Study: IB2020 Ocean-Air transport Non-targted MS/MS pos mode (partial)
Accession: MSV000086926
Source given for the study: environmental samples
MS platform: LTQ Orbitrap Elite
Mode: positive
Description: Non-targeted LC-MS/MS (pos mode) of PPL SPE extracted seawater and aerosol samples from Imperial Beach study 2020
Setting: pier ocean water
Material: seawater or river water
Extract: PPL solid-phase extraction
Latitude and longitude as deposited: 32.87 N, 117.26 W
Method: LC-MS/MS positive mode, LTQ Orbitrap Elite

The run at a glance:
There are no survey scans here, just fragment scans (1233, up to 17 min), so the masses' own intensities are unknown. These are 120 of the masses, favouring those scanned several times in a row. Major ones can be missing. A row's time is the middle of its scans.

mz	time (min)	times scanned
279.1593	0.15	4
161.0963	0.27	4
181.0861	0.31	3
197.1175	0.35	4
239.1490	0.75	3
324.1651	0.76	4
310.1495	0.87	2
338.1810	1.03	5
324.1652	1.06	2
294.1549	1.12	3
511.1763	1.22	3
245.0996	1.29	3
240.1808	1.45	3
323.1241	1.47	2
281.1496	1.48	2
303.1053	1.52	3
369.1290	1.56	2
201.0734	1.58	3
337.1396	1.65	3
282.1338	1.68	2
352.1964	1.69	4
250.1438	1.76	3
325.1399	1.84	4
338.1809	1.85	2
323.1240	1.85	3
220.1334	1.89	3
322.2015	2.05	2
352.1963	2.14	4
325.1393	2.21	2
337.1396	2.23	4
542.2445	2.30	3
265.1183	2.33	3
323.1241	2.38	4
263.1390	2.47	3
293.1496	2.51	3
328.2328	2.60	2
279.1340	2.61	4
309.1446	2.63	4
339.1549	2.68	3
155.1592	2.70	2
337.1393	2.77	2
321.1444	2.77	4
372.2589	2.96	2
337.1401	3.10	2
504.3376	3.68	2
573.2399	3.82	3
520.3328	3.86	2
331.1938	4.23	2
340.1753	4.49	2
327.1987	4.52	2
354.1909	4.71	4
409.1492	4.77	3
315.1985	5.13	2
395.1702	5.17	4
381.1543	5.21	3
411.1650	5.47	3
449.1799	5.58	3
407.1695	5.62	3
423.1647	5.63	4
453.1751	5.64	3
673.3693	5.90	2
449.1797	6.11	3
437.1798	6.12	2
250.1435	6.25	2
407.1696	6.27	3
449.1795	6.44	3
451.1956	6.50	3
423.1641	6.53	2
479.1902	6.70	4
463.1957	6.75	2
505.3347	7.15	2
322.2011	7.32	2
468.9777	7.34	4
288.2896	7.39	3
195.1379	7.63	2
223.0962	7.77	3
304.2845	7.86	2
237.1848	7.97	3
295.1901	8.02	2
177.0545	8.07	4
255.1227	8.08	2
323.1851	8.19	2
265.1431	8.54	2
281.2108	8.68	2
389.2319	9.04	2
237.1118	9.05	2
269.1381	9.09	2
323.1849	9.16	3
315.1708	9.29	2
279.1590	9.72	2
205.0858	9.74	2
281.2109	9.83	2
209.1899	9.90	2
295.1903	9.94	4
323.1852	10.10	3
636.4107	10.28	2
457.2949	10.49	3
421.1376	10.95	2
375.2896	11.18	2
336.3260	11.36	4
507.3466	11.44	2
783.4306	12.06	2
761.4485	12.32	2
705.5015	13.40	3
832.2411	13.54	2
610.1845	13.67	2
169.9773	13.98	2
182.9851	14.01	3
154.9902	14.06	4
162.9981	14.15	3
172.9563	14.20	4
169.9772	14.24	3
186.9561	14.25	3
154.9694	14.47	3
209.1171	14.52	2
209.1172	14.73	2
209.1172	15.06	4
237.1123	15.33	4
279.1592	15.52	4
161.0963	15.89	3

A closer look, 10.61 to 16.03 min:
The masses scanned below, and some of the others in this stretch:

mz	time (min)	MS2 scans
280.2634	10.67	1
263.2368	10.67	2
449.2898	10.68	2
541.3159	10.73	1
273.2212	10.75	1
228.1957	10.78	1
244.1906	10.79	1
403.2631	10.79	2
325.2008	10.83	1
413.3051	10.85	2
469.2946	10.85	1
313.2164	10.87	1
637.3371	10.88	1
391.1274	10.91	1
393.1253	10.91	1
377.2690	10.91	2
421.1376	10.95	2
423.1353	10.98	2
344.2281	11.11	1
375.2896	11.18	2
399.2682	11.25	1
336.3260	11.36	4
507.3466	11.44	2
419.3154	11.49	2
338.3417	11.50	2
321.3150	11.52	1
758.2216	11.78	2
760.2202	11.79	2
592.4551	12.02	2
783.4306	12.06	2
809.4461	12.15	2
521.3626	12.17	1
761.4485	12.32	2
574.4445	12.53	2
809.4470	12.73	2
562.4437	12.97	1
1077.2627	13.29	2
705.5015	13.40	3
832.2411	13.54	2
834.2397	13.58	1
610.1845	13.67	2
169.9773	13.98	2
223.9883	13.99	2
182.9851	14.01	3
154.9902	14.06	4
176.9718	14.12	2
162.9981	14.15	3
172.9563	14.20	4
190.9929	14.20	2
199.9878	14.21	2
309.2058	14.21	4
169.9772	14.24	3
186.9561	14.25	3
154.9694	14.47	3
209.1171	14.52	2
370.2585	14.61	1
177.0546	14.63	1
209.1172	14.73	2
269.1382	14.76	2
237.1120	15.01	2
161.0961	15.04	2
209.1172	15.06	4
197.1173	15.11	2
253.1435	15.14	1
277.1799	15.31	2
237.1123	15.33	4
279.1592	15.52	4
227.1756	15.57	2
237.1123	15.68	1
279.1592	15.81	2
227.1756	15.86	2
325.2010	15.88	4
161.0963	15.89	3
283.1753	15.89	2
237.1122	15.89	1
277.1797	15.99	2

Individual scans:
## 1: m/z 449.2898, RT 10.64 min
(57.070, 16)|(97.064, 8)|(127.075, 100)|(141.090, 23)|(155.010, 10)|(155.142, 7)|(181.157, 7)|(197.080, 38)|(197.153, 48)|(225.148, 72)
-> The ion is C26H41O6+. Confidence 0.91.
Peaks:
- 225.148 = C13H21O3+
- 197.153 = C12H21O2+
- 197.080 = C10H13O4+
- 181.157 = C12H21O+
- 155.142 = C10H19O+
- 141.090 = C8H13O2+
- 127.075 = C7H11O2+
- 97.064 = C6H9O+
- 57.070 = C4H9+

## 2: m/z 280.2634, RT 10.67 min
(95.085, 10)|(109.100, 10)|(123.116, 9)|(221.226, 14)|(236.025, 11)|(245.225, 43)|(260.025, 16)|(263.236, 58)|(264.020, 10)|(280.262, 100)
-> The ion is C18H34NO+. Confidence 0.98.
Peaks:
- 280.262 = precursor
- 263.236 = C18H31O+
- 245.225 = C18H29+
- 221.226 = C16H29+
- 123.116 = C9H15+
- 109.100 = C8H13+
- 95.085 = C7H11+

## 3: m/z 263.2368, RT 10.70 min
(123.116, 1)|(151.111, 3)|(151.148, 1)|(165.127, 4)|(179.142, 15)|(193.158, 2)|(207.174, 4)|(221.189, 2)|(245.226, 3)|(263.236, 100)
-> The ion is C18H31O+. Confidence 1.00.
Peaks:
- 263.236 = precursor
- 245.226 = C18H29+
- 221.189 = C15H25O+
- 207.174 = C14H23O+
- 193.158 = C13H21O+
- 179.142 = C12H19O+
- 165.127 = C11H17O+
- 151.148 = C11H19+
- 151.111 = C10H15O+
- 123.116 = C9H15+

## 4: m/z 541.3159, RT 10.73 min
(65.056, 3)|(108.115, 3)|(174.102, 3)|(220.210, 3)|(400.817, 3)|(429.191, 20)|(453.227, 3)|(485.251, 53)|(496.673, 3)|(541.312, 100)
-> Tentative composition C32H45O7+. Confidence 0.56.
Peaks:
- 541.312 = precursor
- 485.251 = C28H37O7+
- 453.227 = C27H33O6+

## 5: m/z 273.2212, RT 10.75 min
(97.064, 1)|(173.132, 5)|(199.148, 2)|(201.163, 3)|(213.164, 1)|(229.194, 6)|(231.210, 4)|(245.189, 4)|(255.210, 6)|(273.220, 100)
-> The ion is C19H29O+. Confidence 1.00.
Peaks:
- 273.220 = precursor
- 255.210 = C19H27+
- 245.189 = C17H25O+
- 231.210 = C17H27+
- 229.194 = C17H25+
- 213.164 = C16H21+
- 201.163 = C15H21+
- 199.148 = C15H19+
- 173.132 = C13H17+
- 97.064 = C6H9O+

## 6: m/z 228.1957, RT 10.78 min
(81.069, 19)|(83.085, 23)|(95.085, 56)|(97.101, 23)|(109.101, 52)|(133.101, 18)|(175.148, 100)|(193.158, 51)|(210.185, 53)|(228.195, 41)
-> The ion is C13H26NO2+. Confidence 1.00. Likely class: Fatty Acyls.
Peaks:
- 228.195 = precursor
- 210.185 = C13H24NO+
- 193.158 = C13H21O+
- 175.148 = C13H19+
- 133.101 = C10H13+
- 109.101 = C8H13+
- 97.101 = C7H13+
- 95.085 = C7H11+
- 83.085 = C6H11+
- 81.069 = C6H9+

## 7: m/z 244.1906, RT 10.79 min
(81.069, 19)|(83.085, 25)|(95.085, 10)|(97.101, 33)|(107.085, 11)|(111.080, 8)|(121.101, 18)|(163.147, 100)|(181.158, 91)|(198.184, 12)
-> The ion is C13H26NO3+. Confidence 1.00.
Peaks:
- 198.184 = C12H24NO+
- 181.158 = C12H21O+
- 163.147 = C12H19+
- 121.101 = C9H13+
- 111.080 = C7H11O+
- 107.085 = C8H11+
- 97.101 = C7H13+
- 95.085 = C7H11+
- 83.085 = C6H11+
- 81.069 = C6H9+

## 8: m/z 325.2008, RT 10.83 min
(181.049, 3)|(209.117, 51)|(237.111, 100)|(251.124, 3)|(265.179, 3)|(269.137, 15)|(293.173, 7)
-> Likely formula C18H28O5 ([M+H]+, ion C18H29O5+). Confidence 0.82.
Peaks:
- 293.173 = C17H25O4+
- 269.137 = C14H21O5+
- 237.111 = C13H17O4+
- 209.117 = C12H17O3+

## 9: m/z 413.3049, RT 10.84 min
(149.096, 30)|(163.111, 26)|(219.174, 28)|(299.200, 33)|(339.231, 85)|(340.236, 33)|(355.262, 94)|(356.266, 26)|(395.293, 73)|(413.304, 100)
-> The ion is C27H41O3+. Confidence 1.00.
Peaks:
- 413.304 = precursor
- 395.293 = C27H39O2+
- 355.262 = C24H35O2+
- 339.231 = C23H31O2+
- 299.200 = C20H27O2+
- 219.174 = C15H23O+
- 163.111 = C11H15O+
- 149.096 = C10H13O+

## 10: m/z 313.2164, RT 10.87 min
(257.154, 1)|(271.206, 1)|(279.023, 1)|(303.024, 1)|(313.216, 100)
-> The ion is C21H29O2+. A better scan would help confirm this.

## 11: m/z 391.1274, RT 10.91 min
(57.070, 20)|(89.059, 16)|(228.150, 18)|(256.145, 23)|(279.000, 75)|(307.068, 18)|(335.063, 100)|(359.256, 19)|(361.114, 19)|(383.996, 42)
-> Losses from the precursor: C4H8 to 335.063. By mass alone: 89.059 C4H9O2+, 57.070 C4H9+. Formula: undetermined. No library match.

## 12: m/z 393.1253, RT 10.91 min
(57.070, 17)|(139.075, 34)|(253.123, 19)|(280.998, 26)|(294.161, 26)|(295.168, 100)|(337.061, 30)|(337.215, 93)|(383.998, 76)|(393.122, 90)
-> Losses from the precursor: C4H8 to 337.061. By mass alone: 139.075 C8H11O2+. Formula: undetermined. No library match.

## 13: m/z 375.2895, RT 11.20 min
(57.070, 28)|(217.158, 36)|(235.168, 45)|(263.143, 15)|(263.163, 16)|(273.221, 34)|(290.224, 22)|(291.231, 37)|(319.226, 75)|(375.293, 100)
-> Losses from the precursor: C4H8 to 319.226. Candidate ion formulas, none certain: C24H39O3+, score 0.87. Assuming C24H39O3+: assigned ions: 319.226 C20H31O3+, 291.231 C19H31O2+, 273.221 C19H29O+, 263.163 C16H23O3+, 235.168 C15H23O2+, 217.158 C15H21O+, 57.070 C4H9+. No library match.

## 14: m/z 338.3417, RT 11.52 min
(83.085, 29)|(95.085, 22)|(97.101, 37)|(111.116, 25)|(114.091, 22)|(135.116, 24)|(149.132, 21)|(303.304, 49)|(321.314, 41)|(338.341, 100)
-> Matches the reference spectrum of FA 22:1 amide: C22H43NO, ion [M+H]+. Class: fatty acid amide.
Peaks:
- 338.341 = precursor
- 321.314 = C22H41O+
- 303.304 = C22H39+
- 149.132 = C11H17+
- 135.116 = C10H15+
- 114.091 = C6H12NO+
- 111.116 = C8H15+
- 97.101 = C7H13+
- 95.085 = C7H11+
- 83.085 = C6H11+

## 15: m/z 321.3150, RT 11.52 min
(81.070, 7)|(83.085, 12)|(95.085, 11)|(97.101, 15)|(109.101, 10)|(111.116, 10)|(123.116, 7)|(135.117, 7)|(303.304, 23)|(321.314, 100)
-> Elutes with scan 14, and together they fit one molecule, C22H43NO, as [M+H]+ there and [M+H-NH3]+ here. So this ion is probably C22H41O+.
Peaks:
- 321.314 = precursor
- 303.304 = C22H39+
- 135.117 = C10H15+
- 123.116 = C9H15+
- 111.116 = C8H15+
- 109.101 = C8H13+
- 97.101 = C7H13+
- 95.085 = C7H11+
- 83.085 = C6H11+
- 81.070 = C6H9+

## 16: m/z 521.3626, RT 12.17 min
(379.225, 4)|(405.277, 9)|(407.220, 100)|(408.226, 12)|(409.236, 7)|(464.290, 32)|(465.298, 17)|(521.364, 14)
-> Losses from the precursor: C4H8 to 465.298. Candidate ion formulas, none certain: C34H49O4+, score 0.64. Assuming C34H49O4+: fragment formulas: 465.298 C30H41O4+, 409.236 C26H33O4+, 407.220 C26H31O4+, 405.277 C28H37O2+, 379.225 C25H31O3+. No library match.

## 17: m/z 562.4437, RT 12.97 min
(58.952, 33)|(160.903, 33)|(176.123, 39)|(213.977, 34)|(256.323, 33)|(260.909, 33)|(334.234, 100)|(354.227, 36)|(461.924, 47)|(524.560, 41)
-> The ion is C32H61NNaO5+. A better scan would help confirm this.

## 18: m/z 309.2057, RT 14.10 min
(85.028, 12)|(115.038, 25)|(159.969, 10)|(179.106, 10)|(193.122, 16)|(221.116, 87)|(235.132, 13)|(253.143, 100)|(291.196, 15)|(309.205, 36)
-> The ion is C18H29O4+. Confidence 0.99.
Peaks:
- 309.205 = precursor
- 253.143 = C14H21O4+
- 235.132 = C14H19O3+
- 221.116 = C13H17O3+
- 193.122 = C12H17O2+
- 179.106 = C11H15O2+
- 115.038 = C5H7O3+
- 85.028 = C4H5O2+

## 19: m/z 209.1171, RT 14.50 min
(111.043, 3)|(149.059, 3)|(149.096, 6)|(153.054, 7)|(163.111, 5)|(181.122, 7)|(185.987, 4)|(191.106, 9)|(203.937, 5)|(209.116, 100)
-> The ion is C12H17O3+. Confidence 1.00.
Peaks:
- 209.116 = precursor
- 191.106 = C12H15O2+
- 181.122 = C11H17O2+
- 163.111 = C11H15O+
- 153.054 = C8H9O3+
- 149.096 = C10H13O+
- 149.059 = C9H9O2+
- 111.043 = C6H7O2+

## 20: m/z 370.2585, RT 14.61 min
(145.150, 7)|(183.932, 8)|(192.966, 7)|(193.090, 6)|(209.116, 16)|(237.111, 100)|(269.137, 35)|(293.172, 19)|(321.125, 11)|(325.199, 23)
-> Tentative composition C20H36NO5+. This spectrum alone may not be enough to confirm it. Much of the strong signal is not assigned to this ion.

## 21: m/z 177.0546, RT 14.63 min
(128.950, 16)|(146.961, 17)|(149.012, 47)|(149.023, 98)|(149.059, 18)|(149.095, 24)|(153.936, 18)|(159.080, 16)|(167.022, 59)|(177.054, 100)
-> Reads as calcium adduct ion (CaC5H12N3Na+). Confidence 0.52.

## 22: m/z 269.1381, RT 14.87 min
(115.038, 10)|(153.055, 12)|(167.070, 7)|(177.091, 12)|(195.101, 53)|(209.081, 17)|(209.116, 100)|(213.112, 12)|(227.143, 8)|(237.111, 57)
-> Likely formula C14H20O5 ([M+H]+, ion C14H21O5+). Confidence 0.77.
Peaks:
- 237.111 = C13H17O4+
- 213.112 = C11H17O4+
- 209.116 = C12H17O3+
- 209.081 = C11H13O4+
- 195.101 = C11H15O3+
- 177.091 = C11H13O2+
- 167.070 = C9H11O3+
- 153.055 = C8H9O3+
- 115.038 = C5H7O3+
Ranked candidates for C14H20O5 [M+H]+:
- COC(=O)CC=CCC1C(=O)CCC1CC(=O)OC: 30%
- something else: 70%

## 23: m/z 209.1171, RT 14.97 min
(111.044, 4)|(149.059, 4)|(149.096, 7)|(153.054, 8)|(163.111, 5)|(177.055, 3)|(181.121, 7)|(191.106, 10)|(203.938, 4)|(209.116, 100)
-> The ion is C12H17O3+. Confidence 1.00.
Peaks:
- 209.116 = precursor
- 191.106 = C12H15O2+
- 181.121 = C11H17O2+
- 163.111 = C11H15O+
- 153.054 = C8H9O3+
- 149.096 = C10H13O+
- 149.059 = C9H9O2+
- 111.044 = C6H7O2+

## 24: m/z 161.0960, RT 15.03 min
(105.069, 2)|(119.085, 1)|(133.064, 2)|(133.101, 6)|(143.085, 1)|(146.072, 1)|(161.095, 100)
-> The ion is C11H13O+. Possibly formed in the source. Confidence 1.00.
Peaks:
- 161.095 = precursor
- 146.072 = C10H10O+•
- 143.085 = C11H11+
- 133.101 = C10H13+
- 133.064 = C9H9O+
- 119.085 = C9H11+
- 105.069 = C8H9+

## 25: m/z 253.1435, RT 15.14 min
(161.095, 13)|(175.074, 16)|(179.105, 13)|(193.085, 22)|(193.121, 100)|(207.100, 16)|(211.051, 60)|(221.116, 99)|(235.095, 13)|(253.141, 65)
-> Likely formula C14H20O4 ([M+H]+, ion C14H21O4+). Confidence 0.71.
Peaks:
- 253.141 = precursor
- 221.116 = C13H17O3+
- 207.100 = C12H15O3+
- 193.121 = C12H17O2+
- 193.085 = C11H13O3+
- 175.074 = C11H11O2+
- 161.095 = C11H13O+

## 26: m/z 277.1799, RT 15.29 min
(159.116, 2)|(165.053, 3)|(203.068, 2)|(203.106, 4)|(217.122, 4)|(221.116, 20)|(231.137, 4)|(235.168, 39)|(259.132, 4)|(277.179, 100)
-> The ion is C17H25O3+. Confidence 0.99.
Peaks:
- 277.179 = precursor
- 235.168 = C15H23O2+
- 231.137 = C15H19O2+
- 221.116 = C13H17O3+
- 217.122 = C14H17O2+
- 203.106 = C13H15O2+
- 165.053 = C9H9O3+
- 159.116 = C12H15+
Ranked candidates for C17H24O3 [M+H]+:
- (2,6-ditert-butyl-4-formylphenyl) acetate, CC(=O)Oc1c(C(C)(C)C)cc(C=O)cc1C(C)(C)C: 9%
- 1-(3,5-ditert-butyl-4-hydroxyphenyl)propane-1,2-dione, CC(=O)C(=O)c1cc(C(C)(C)C)c(O)c(C(C)(C)C)c1: 6%
- (2,4-ditert-butyl-6-formylphenyl) acetate, CC(=O)Oc1c(C=O)cc(C(C)(C)C)cc1C(C)(C)C: 4%
- 3,5-Di-tert-butyl-4-hydroxycinnamic acid, (E)-, CC(C)(C)c1cc(C=CC(=O)O)cc(C(C)(C)C)c1O: 4%
- something else: 77%

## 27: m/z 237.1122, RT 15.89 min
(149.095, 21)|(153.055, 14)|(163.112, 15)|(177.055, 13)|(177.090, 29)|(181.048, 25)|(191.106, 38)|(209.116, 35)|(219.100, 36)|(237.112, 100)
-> The ion is C13H17O4+. Confidence 1.00.
Peaks:
- 237.112 = precursor
- 219.100 = C13H15O3+
- 209.116 = C12H17O3+
- 191.106 = C12H15O2+
- 181.048 = C9H9O4+
- 177.090 = C11H13O2+
- 163.112 = C11H15O+
- 153.055 = C8H9O3+
- 149.095 = C10H13O+
Ranked candidates for C13H16O4 [M+H]+:
- CC1(C)CC(=O)C2=C(C1)OC1OC(=O)CC21C: 12%
- CC1(C)CC(=O)C2=C(C1)OC1(C)OC(=O)CC21: 3%
- something else: 85%

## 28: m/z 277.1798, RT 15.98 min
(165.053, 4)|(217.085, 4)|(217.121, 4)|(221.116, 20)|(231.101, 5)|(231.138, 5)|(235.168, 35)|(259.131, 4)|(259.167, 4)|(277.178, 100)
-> The ion is C17H25O3+. Confidence 0.99.
Peaks:
- 277.178 = precursor
- 235.168 = C15H23O2+
- 231.138 = C15H19O2+
- 221.116 = C13H17O3+
- 217.121 = C14H17O2+
- 165.053 = C9H9O3+
Ranked candidates for C17H24O3 [M+H]+:
- (2,6-ditert-butyl-4-formylphenyl) acetate, CC(=O)Oc1c(C(C)(C)C)cc(C=O)cc1C(C)(C)C: 9%
- 1-(3,5-ditert-butyl-4-hydroxyphenyl)propane-1,2-dione, CC(=O)C(=O)c1cc(C(C)(C)C)c(O)c(C(C)(C)C)c1: 6%
- (2,4-ditert-butyl-6-formylphenyl) acetate, CC(=O)Oc1c(C=O)cc(C(C)(C)C)cc1C(C)(C)C: 4%
- 3,5-Di-tert-butyl-4-hydroxycinnamic acid, (E)-, CC(C)(C)c1cc(C=CC(=O)O)cc(C(C)(C)C)c1O: 4%
- something else: 77%

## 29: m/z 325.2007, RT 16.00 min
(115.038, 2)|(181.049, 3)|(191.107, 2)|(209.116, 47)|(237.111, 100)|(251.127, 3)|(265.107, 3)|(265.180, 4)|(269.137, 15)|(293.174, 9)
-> Likely formula C18H28O5 ([M+H]+, ion C18H29O5+). Confidence 0.81.
Peaks:
- 293.174 = C17H25O4+
- 269.137 = C14H21O5+
- 237.111 = C13H17O4+
- 209.116 = C12H17O3+

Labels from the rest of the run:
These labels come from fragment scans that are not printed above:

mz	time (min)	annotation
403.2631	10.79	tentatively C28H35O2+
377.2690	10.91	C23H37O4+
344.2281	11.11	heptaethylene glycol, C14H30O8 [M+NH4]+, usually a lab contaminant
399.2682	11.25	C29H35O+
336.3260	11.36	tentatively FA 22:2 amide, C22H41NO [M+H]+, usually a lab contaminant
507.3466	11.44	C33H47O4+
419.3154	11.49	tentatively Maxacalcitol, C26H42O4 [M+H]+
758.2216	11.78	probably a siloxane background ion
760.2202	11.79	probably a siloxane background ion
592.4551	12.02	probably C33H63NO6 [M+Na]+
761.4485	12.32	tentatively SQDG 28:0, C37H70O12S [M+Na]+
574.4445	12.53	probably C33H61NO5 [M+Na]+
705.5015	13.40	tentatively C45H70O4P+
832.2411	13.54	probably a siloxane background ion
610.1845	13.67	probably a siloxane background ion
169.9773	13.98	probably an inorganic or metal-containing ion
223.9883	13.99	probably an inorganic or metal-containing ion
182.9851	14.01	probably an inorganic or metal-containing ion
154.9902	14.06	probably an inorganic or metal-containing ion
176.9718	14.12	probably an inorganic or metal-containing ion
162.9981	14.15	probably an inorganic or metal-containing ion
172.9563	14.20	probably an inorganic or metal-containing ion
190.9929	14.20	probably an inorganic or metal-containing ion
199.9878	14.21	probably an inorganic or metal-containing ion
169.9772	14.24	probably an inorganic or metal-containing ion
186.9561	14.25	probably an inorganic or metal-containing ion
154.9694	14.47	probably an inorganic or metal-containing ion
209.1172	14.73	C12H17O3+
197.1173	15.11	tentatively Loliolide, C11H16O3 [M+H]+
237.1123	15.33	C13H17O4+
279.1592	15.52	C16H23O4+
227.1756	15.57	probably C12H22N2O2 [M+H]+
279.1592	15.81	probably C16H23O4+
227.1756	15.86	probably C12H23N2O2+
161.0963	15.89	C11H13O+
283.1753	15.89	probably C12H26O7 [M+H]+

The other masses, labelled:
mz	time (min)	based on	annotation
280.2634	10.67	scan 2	C18H34NO+
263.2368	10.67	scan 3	C18H31O+
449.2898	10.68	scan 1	C26H41O6+
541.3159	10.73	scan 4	tentatively C32H45O7+
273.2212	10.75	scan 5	C19H29O+
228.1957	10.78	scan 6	C13H26NO2+
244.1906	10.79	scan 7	C13H26NO3+
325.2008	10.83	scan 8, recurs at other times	probably C18H28O5 [M+H]+ (perhaps background, or a peak's tail)
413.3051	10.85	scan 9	C27H41O3+
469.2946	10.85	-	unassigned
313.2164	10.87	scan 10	probably C21H29O2+
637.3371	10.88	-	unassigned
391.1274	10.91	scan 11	unassigned
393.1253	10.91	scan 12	unassigned
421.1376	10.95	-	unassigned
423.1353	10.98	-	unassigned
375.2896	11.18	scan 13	unassigned
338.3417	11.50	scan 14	putatively FA 22:1 amide, C22H43NO [M+H]+, usually a lab contaminant
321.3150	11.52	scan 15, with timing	probably [M+H-NH3]+ of the molecule that gives 338.3417 (putatively FA 22:1 amide), usually a lab contaminant
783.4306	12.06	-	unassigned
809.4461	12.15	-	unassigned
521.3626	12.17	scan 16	unassigned
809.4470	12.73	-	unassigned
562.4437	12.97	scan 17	probably C32H61NNaO5+
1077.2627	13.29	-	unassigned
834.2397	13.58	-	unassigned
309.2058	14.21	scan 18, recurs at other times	C18H29O4+ (perhaps background, or a peak's tail)
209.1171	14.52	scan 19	C12H17O3+
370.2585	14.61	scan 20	tentatively C20H36NO5+ (the spectrum may be mixed)
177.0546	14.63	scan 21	probably a calcium adduct ion
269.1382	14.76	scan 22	probably C14H20O5 [M+H]+
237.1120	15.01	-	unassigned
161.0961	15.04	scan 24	C11H13O+
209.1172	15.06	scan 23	C12H17O3+
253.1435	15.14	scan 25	probably C14H20O4 [M+H]+
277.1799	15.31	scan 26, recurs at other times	C17H25O3+ (perhaps background, or a peak's tail)
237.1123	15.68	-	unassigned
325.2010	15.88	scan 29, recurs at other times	probably C18H28O5 [M+H]+ (perhaps background, or a peak's tail)
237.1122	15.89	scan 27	C13H17O4+
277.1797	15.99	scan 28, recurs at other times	C17H25O3+ (perhaps background, or a peak's tail)

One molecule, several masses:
- At 11.50 min, 2 masses probably come from one molecule, putatively FA 22:1 amide (C22H43NO), usually a lab contaminant: 338.3417 [M+H]+ and 321.3150 [M+H-NH3]+.